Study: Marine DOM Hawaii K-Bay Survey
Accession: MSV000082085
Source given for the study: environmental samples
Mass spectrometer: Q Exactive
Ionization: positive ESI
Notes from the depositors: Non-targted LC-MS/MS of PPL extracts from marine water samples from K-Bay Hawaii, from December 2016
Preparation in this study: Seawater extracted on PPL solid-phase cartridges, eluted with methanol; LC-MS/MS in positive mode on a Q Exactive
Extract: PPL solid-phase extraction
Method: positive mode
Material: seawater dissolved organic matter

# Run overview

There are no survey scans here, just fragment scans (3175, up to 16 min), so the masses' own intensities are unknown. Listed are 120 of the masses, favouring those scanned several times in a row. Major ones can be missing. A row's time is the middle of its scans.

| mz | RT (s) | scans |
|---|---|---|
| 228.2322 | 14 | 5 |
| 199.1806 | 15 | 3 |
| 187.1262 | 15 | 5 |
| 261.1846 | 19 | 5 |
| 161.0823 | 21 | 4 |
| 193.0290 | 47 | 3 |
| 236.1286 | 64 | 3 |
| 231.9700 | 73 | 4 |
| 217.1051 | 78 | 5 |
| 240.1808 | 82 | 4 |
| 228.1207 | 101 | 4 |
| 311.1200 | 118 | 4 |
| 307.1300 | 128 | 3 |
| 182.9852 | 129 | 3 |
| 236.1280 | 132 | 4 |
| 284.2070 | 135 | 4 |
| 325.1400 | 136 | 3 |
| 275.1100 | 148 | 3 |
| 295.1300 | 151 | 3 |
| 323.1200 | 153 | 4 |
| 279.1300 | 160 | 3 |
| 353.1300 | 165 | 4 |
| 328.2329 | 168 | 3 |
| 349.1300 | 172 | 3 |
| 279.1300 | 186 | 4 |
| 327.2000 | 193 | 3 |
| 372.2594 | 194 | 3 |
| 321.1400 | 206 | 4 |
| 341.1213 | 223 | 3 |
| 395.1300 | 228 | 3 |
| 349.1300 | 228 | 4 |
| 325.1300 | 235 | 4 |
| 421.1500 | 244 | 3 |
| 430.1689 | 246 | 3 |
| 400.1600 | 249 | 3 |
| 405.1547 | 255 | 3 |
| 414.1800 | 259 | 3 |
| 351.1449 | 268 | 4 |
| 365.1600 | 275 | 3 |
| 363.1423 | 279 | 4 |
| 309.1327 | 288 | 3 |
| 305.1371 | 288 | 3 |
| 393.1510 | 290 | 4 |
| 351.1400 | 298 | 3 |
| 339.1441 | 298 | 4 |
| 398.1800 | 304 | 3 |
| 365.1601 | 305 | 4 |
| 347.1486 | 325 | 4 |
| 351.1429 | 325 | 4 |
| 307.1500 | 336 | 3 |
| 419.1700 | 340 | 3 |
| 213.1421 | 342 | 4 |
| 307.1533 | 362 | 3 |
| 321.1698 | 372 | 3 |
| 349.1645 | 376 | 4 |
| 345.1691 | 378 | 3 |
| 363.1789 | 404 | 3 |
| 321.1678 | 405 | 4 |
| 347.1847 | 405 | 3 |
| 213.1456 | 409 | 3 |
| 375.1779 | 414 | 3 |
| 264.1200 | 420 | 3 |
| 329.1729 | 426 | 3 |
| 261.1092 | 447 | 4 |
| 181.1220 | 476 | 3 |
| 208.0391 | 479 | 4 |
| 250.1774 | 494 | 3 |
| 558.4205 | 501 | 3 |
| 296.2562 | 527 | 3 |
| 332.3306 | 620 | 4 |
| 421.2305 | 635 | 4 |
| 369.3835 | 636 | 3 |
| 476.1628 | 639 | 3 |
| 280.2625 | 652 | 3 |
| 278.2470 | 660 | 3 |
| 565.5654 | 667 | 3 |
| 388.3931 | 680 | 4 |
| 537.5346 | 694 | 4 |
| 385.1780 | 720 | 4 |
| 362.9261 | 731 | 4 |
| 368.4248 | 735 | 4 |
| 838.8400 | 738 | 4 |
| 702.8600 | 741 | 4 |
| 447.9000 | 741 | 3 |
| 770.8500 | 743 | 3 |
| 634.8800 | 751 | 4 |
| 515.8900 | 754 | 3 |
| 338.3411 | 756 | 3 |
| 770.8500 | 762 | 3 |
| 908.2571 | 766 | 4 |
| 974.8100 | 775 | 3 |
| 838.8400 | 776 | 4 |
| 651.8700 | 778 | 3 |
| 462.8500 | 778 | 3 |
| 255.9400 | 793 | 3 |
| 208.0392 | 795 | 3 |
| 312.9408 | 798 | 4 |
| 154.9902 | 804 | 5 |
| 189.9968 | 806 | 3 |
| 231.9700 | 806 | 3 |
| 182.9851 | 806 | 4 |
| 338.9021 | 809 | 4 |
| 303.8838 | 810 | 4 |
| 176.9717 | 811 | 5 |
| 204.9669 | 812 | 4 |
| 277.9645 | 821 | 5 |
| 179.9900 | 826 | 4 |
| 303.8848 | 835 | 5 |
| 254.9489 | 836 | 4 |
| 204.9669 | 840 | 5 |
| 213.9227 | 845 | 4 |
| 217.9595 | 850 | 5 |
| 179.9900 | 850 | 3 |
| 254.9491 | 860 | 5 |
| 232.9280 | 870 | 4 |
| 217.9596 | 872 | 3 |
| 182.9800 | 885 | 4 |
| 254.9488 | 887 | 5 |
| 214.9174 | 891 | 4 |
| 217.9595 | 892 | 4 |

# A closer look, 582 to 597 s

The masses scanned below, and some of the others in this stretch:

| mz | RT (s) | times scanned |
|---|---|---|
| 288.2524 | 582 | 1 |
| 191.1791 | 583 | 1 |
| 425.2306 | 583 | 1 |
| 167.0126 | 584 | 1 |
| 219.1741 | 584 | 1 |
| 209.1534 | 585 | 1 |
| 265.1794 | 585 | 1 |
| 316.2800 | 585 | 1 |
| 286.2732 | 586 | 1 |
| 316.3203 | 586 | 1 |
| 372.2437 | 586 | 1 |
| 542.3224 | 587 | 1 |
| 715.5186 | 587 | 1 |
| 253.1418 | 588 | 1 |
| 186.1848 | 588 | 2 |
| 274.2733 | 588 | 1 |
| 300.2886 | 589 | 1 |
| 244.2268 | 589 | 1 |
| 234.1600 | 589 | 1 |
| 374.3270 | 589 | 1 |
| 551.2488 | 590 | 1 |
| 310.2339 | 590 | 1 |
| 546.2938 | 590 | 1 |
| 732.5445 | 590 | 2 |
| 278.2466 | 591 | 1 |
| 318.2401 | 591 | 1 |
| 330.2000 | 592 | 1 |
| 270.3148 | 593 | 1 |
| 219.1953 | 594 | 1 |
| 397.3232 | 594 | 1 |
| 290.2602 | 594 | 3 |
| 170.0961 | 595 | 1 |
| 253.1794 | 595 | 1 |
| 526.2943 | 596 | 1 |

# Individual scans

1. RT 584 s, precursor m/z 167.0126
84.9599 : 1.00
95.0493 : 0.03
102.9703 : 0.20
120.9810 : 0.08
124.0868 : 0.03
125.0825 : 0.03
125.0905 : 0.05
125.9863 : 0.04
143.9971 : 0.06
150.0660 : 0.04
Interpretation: Reads as inorganic or metal-containing ion.

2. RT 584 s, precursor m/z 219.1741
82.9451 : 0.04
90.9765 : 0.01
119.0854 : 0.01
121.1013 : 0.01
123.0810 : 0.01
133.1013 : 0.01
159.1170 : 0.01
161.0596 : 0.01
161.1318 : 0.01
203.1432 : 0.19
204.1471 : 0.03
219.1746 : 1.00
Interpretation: Ion C15H23O+, likely [M+H]+ of C15H22O; structure open.
Assigned peaks: m/z 219.1746 C15H23O+ (precursor); m/z 203.1432 C14H19O+; m/z 121.1013 C9H13+
Structure candidates for C15H22O [M+H]+, most likely first: 3,5-Di-tert-butylbenzaldehyde, CC(C)(C)c1cc(C=O)cc(C(C)(C)C)c1 0.10; none of these 0.90

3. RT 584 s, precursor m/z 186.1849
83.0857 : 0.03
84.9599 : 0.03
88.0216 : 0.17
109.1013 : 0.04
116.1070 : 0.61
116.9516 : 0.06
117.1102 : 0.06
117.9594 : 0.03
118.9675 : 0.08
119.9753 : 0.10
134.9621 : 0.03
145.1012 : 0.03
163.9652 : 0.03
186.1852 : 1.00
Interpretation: Ion C11H24NO+, likely [M+H]+ of C11H23NO; structure open.
Assigned peaks: m/z 186.1852 C11H24NO+ (precursor); m/z 116.1070 C6H14NO+; m/z 109.1013 C8H13+; m/z 83.0857 C6H11+
Structure candidates for C11H23NO [M+H]+, most likely first: N-[(2S)-2-methylbutyl]hexanamide, CCCCCC(=O)NCC(C)CC 0.06; CCC(C)CNC(=O)C(C)C(C)C (in silico) 0.06; 3-methyl-N-(2-methylbutyl)pentanamide, CCC(C)CNC(=O)CC(C)CC 0.04; 4-methyl-N-(2-methylbutyl)pentanamide, CCC(C)CNC(=O)CCC(C)C 0.04; N-pentylhexanamide, CCCCCNC(=O)CCCCC 0.03; none of these 0.77

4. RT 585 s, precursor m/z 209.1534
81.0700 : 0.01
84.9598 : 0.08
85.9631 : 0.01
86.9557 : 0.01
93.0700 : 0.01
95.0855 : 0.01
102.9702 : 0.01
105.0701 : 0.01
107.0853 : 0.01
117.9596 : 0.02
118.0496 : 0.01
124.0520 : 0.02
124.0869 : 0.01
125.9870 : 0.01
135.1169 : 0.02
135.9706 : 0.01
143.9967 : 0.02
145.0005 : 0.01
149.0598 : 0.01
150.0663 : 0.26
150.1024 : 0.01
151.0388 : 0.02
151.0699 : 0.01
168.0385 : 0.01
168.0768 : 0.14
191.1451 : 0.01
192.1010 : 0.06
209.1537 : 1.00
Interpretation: Composition C13H21O2+; not identified further. A better scan would help confirm this.

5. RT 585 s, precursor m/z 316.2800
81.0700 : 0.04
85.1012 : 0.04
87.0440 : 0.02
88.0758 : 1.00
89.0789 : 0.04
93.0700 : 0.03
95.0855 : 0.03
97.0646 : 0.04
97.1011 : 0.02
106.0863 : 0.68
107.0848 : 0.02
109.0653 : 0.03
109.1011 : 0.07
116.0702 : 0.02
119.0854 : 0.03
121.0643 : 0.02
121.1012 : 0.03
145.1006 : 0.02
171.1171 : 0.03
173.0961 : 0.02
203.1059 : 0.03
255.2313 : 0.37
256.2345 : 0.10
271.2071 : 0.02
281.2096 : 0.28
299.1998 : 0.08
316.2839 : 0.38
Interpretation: Low-mass fragments fit 109.1011 C8H13+, 106.0863 C4H12NO2+, 88.0758 C4H10NO+. Formula: undetermined. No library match.

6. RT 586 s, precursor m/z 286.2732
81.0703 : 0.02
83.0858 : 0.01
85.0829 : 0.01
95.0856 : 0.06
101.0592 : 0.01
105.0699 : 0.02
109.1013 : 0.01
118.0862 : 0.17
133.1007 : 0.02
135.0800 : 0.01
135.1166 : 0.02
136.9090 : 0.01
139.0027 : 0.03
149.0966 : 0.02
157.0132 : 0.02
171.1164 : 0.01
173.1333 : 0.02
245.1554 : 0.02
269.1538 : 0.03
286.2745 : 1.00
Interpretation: Ion C17H36NO2+, likely [M+H]+ of C17H35NO2; structure open.
Assigned peaks: m/z 286.2745 C17H36NO2+ (precursor); m/z 135.1166 C10H15+; m/z 133.1007 C10H13+; m/z 118.0862 C5H12NO2+; m/z 109.1013 C8H13+; m/z 105.0699 C8H9+; m/z 101.0592 C5H9O2+; m/z 95.0856 C7H11+; m/z 83.0858 C6H11+; m/z 81.0703 C6H9+

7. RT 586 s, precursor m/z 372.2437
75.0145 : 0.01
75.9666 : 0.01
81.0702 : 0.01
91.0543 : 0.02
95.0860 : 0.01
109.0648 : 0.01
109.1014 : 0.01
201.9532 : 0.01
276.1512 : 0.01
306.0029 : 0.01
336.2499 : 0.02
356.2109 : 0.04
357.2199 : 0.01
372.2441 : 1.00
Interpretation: Ion formula probably C25H30N3+.
Assigned peaks: m/z 372.2441 C25H30N3+ (precursor); m/z 357.2199 C24H27N3+•; m/z 356.2109 C24H26N3+; m/z 276.1512 C18H18N3+; m/z 109.1014 C8H13+; m/z 95.0860 C7H11+; m/z 91.0543 C7H7+; m/z 81.0702 C6H9+

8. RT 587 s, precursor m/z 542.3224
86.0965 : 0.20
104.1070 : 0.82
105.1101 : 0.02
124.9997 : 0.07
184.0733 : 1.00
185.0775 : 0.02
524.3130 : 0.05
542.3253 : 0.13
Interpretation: Level 3: LPC 20:5 | C28H48NO7P | [M+H]+.
Assigned peaks: m/z 542.3253 C28H49NO7P+ (precursor); m/z 524.3130 C28H47NO6P+; m/z 184.0733 C5H15NO4P+; m/z 124.9997 C2H6O4P+; m/z 104.1070 C5H14NO+; m/z 86.0965 C5H12N+

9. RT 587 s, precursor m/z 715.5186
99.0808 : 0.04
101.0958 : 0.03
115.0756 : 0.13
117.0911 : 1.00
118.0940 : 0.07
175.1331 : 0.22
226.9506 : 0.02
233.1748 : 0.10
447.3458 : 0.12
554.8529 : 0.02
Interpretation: Tentatively PPG (12), CC(O)COC(C)COC(C)COC(C)COC(C)COC(C)COC(C)COC(C)COC(C)COC(C)COC(C)COC(C)CO (C36H74O13, [M+H]+). Class: Organooxygen compounds.
Assigned peaks: m/z 233.1748 C12H25O4+; m/z 175.1331 C9H19O3+; m/z 117.0911 C6H13O2+; m/z 115.0756 C6H11O2+
Structure candidates for C36H74O13 [M+H]+, most likely first: PPG (12), CC(O)COC(C)COC(C)COC(C)COC(C)COC(C)COC(C)COC(C)COC(C)COC(C)COC(C)COC(C)CO 0.69; none of these 0.31

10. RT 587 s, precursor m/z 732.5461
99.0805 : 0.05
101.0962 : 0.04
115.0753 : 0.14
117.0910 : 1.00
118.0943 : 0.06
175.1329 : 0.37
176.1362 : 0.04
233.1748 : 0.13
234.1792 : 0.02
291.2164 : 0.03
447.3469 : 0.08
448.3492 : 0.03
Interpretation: Comes out with scan 9, and together they fit one molecule, C36H74O13, as [M+H]+ there and [M+NH4]+ here. Tentatively PPG (12), CC(O)COC(C)COC(C)COC(C)COC(C)COC(C)COC(C)COC(C)COC(C)COC(C)COC(C)COC(C)CO (C36H74O13, [M+NH4]+). Class: Organooxygen compounds.
Assigned peaks: m/z 233.1748 C12H25O4+; m/z 175.1329 C9H19O3+; m/z 117.0910 C6H13O2+; m/z 115.0753 C6H11O2+; m/z 101.0962 C6H13O+; m/z 99.0805 C6H11O+
Structure candidates for C36H74O13 [M+NH4]+, most likely first: PPG (12), CC(O)COC(C)COC(C)COC(C)COC(C)COC(C)COC(C)COC(C)COC(C)COC(C)COC(C)COC(C)CO 0.68; OCCCOCCCOCCCOCCCOCCCOCCCOCCCOCCCOCCCOCCCOCCCOCCCO 0.05; none of these 0.27

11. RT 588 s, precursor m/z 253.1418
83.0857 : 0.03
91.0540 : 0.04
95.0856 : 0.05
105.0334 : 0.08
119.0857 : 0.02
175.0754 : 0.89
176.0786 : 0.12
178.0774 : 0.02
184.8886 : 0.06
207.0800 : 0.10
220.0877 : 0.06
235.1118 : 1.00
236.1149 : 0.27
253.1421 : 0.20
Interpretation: Composition C12H22NaO4+; not identified further. A better scan would help confirm this. Some main peaks are unassigned, so the spectrum may be mixed.

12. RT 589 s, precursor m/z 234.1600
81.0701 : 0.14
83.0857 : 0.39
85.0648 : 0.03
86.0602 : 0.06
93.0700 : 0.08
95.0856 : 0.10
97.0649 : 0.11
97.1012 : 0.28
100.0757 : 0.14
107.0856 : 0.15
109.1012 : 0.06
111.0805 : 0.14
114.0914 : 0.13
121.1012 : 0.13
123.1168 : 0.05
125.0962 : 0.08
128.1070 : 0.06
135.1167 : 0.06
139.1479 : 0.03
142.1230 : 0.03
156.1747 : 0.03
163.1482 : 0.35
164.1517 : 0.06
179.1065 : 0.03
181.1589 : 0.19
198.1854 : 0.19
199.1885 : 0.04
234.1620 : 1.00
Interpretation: Low-mass fragments fit 163.1482 C12H19+, 156.1747 C10H22N+, 142.1230 C8H16NO+, 139.1479 C10H19+, 135.1167 C10H15+, 123.1168 C9H15+, 121.1012 C9H13+, 109.1012 C8H13+, 107.0856 C8H11+, 97.1012 C7H13+, 95.0856 C7H11+, 93.0700 C7H9+, 86.0602 C4H8NO+, 83.0857 C6H11+, 81.0701 C6H9+. Candidate ion formulas, none certain: C13H20N3O+ 0.18. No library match.

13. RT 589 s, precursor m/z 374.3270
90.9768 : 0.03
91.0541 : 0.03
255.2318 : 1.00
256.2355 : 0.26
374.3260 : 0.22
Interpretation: Tentatively bis(2-hydroxyethyl)-methyl-(2-tetradecanoyloxyethyl)azanium, CCCCCCCCCCCCCC(=O)OCC[N+](C)(CCO)CCO or a related isomer (C21H44NO4, [M]+).
Assigned peaks: m/z 374.3260 C21H44NO4+ (precursor); m/z 255.2318 C16H31O2+

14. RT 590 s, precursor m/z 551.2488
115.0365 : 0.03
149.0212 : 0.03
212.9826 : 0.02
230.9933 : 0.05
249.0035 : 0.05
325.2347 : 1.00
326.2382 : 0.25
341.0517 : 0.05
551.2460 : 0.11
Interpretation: Likely the lipid SQMG 14:0 (C23H44O11S, [M+Na]+).
Assigned peaks: m/z 551.2460 C23H44NaO11S+ (precursor); m/z 325.2347 C17H34NaO4+

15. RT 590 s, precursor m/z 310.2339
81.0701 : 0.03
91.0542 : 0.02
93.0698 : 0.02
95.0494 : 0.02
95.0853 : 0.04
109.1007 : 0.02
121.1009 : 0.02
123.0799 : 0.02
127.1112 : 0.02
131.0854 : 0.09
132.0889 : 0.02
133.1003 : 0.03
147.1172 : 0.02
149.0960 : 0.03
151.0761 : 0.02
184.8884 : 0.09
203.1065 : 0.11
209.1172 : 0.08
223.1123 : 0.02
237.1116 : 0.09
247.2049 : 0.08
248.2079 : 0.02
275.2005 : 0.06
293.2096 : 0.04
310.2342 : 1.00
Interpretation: Ion formula probably C16H33NNaO3+. Another ion of the same compound would help confirm this.

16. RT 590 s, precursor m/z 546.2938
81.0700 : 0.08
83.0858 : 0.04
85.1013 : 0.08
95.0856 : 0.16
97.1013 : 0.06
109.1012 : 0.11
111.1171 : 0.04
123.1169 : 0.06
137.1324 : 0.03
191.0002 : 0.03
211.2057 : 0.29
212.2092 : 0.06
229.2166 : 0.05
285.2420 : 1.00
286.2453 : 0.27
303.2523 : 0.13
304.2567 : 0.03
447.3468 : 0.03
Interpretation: Appears at about the same time as scan 14, and together they fit one molecule, C23H44O11S, as [M+Na]+ there and [M+NH4]+ here. Tentatively the lipid SQMG 14:0 (C23H44O11S, [M+NH4]+).
Assigned peaks: m/z 303.2523 C17H35O4+; m/z 285.2420 C17H33O3+; m/z 229.2166 C14H29O2+; m/z 211.2057 C14H27O+; m/z 123.1169 C9H15+; m/z 109.1012 C8H13+; m/z 97.1013 C7H13+; m/z 95.0856 C7H11+; m/z 85.1013 C6H13+; m/z 81.0700 C6H9+

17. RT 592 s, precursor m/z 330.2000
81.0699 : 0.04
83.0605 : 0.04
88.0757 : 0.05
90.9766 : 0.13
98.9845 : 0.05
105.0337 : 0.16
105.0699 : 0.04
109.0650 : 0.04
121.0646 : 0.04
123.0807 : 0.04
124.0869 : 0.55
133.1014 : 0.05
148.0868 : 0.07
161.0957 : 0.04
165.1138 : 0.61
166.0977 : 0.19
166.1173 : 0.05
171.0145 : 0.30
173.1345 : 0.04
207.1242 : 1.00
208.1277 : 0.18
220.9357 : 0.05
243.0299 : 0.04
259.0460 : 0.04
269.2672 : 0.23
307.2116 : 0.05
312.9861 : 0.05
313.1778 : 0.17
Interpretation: Low-mass fragments fit 133.1014 C10H13+, 88.0757 C4H10NO+. Formula: undetermined. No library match.

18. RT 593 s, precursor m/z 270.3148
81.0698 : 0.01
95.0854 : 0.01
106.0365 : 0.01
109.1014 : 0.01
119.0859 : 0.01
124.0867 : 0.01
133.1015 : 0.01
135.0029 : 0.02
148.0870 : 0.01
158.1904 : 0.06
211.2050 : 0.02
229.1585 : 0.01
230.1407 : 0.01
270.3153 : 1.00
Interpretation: Composition C18H40N+; not identified further.

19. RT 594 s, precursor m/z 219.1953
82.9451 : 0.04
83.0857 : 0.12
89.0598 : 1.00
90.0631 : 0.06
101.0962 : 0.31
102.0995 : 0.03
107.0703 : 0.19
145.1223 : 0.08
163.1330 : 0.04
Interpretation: [M+H]+ of C12H26O3, probably 1-[2-(2-butoxyethoxy)ethoxy]butane, CCCCOCCOCCOCCCC. Class: Organooxygen compounds.
Assigned peaks: m/z 145.1223 C8H17O2+ (piece *CCOCCOCCCC); m/z 107.0703 C4H11O3+; m/z 101.0962 C6H13O+ (piece *CCOCCCC); m/z 83.0857 C6H11+
Structure candidates for C12H26O3 [M+H]+, most likely first: 1-[2-(2-butoxyethoxy)ethoxy]butane, CCCCOCCOCCOCCCC 0.71; none of these 0.29

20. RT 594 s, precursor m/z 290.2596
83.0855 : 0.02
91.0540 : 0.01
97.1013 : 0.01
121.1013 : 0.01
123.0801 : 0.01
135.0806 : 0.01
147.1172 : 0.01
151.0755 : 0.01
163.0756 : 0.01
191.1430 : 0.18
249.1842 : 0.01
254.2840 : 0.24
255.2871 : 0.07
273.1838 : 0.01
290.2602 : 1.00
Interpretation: Ion C17H37ClN+, likely [M+H]+ of C17H36ClN; structure open. A better scan would help confirm this.
Assigned peaks: m/z 290.2602 C17H37ClN+ (precursor); m/z 254.2840 C17H36N+; m/z 97.1013 C7H13+; m/z 83.0855 C6H11+

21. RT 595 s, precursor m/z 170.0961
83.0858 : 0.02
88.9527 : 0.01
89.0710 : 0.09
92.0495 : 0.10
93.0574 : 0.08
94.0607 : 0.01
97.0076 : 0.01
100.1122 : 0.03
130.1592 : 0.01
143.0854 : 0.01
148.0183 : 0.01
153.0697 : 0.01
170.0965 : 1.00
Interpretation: Composition C12H12N+; not identified further. Class: Benzene and substituted derivatives.
Assigned peaks: m/z 170.0965 C12H12N+ (precursor); m/z 153.0697 C12H9+; m/z 143.0854 C11H11+; m/z 93.0574 C6H7N+•; m/z 92.0495 C6H6N+

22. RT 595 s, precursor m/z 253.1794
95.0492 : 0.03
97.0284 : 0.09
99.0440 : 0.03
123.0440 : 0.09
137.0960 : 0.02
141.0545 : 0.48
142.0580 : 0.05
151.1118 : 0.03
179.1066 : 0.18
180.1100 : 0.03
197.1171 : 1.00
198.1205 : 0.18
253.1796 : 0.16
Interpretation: Ion C15H25O3+, likely [M+H]+ of C15H24O3; structure open.
Assigned peaks: m/z 253.1796 C15H25O3+ (precursor); m/z 197.1171 C11H17O3+; m/z 179.1066 C11H15O2+; m/z 141.0545 C7H9O3+; m/z 123.0440 C7H7O2+; m/z 97.0284 C5H5O2+
Structure candidates for C15H24O3 [M+H]+, most likely first: 5,7-ditert-butyl-8-oxabicyclo[3.2.1]octane-3,6-dione, CC(C)(C)C1C(=O)C2(C(C)(C)C)CC(=O)CC1O2 0.09; CC(C)(C)CC(=O)C=CC=CC(=O)OC(C)(C)C (in silico) 0.04; none of these 0.87

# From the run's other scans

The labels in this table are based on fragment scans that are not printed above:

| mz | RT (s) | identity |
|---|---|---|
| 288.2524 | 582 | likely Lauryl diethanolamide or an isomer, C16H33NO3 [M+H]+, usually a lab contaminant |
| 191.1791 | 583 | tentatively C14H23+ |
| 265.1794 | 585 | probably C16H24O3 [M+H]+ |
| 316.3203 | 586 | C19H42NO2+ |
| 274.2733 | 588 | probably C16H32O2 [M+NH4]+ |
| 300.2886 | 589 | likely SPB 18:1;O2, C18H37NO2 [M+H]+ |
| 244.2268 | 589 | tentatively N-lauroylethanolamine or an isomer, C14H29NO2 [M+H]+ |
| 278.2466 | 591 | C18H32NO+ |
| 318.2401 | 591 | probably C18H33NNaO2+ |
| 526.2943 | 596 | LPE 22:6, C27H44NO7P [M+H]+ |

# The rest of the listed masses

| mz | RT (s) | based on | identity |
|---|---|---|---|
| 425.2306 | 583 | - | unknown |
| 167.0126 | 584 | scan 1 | probably an inorganic or metal-containing ion |
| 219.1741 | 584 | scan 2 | probably C15H22O [M+H]+ |
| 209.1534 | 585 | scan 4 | probably C13H21O2+ |
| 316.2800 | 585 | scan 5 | unknown |
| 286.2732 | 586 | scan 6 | probably C17H35NO2 [M+H]+ |
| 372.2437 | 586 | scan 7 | tentatively C25H30N3+ |
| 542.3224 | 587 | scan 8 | LPC 20:5, C28H48NO7P [M+H]+ |
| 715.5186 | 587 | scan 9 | tentatively PPG (12), C36H74O13 [M+H]+, usually a lab contaminant |
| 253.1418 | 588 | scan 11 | probably C12H22NaO4+ (the spectrum may be mixed) |
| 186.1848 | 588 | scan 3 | probably C11H23NO [M+H]+ |
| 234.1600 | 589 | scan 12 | unknown |
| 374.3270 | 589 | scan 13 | tentatively bis(2-hydroxyethyl)-methyl-(2-tetradecanoyloxyethyl)azanium or an isomer, C21H44NO4 [M]+, usually a lab contaminant |
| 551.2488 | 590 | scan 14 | likely SQMG 14:0, C23H44O11S [M+Na]+ |
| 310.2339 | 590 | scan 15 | tentatively C16H33NNaO3+ |
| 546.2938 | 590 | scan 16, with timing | probably [M+NH4]+ of the molecule that gives 551.2488 (likely SQMG 14:0) |
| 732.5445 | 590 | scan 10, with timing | probably [M+NH4]+ of the molecule that gives 715.5186 (tentatively PPG (12)), usually a lab contaminant |
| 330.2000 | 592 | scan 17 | unknown |
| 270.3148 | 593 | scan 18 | probably C18H40N+ |
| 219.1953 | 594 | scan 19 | likely 1-[2-(2-butoxyethoxy)ethoxy]butane, C12H26O3 [M+H]+, usually a lab contaminant |
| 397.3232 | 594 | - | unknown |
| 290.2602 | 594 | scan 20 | probably C17H36ClN [M+H]+ |
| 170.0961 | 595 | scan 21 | C12H12N+ |
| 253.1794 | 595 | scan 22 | probably C15H24O3 [M+H]+ |

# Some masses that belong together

- At 587 s, 2 masses probably come from one molecule, tentatively PPG (12) (C36H74O13), usually a lab contaminant: 715.5186 [M+H]+ and 732.5445 [M+NH4]+.
- At 590 s, 2 masses probably come from one molecule, likely SQMG 14:0 (C23H44O11S): 551.2488 [M+Na]+ and 546.2938 [M+NH4]+.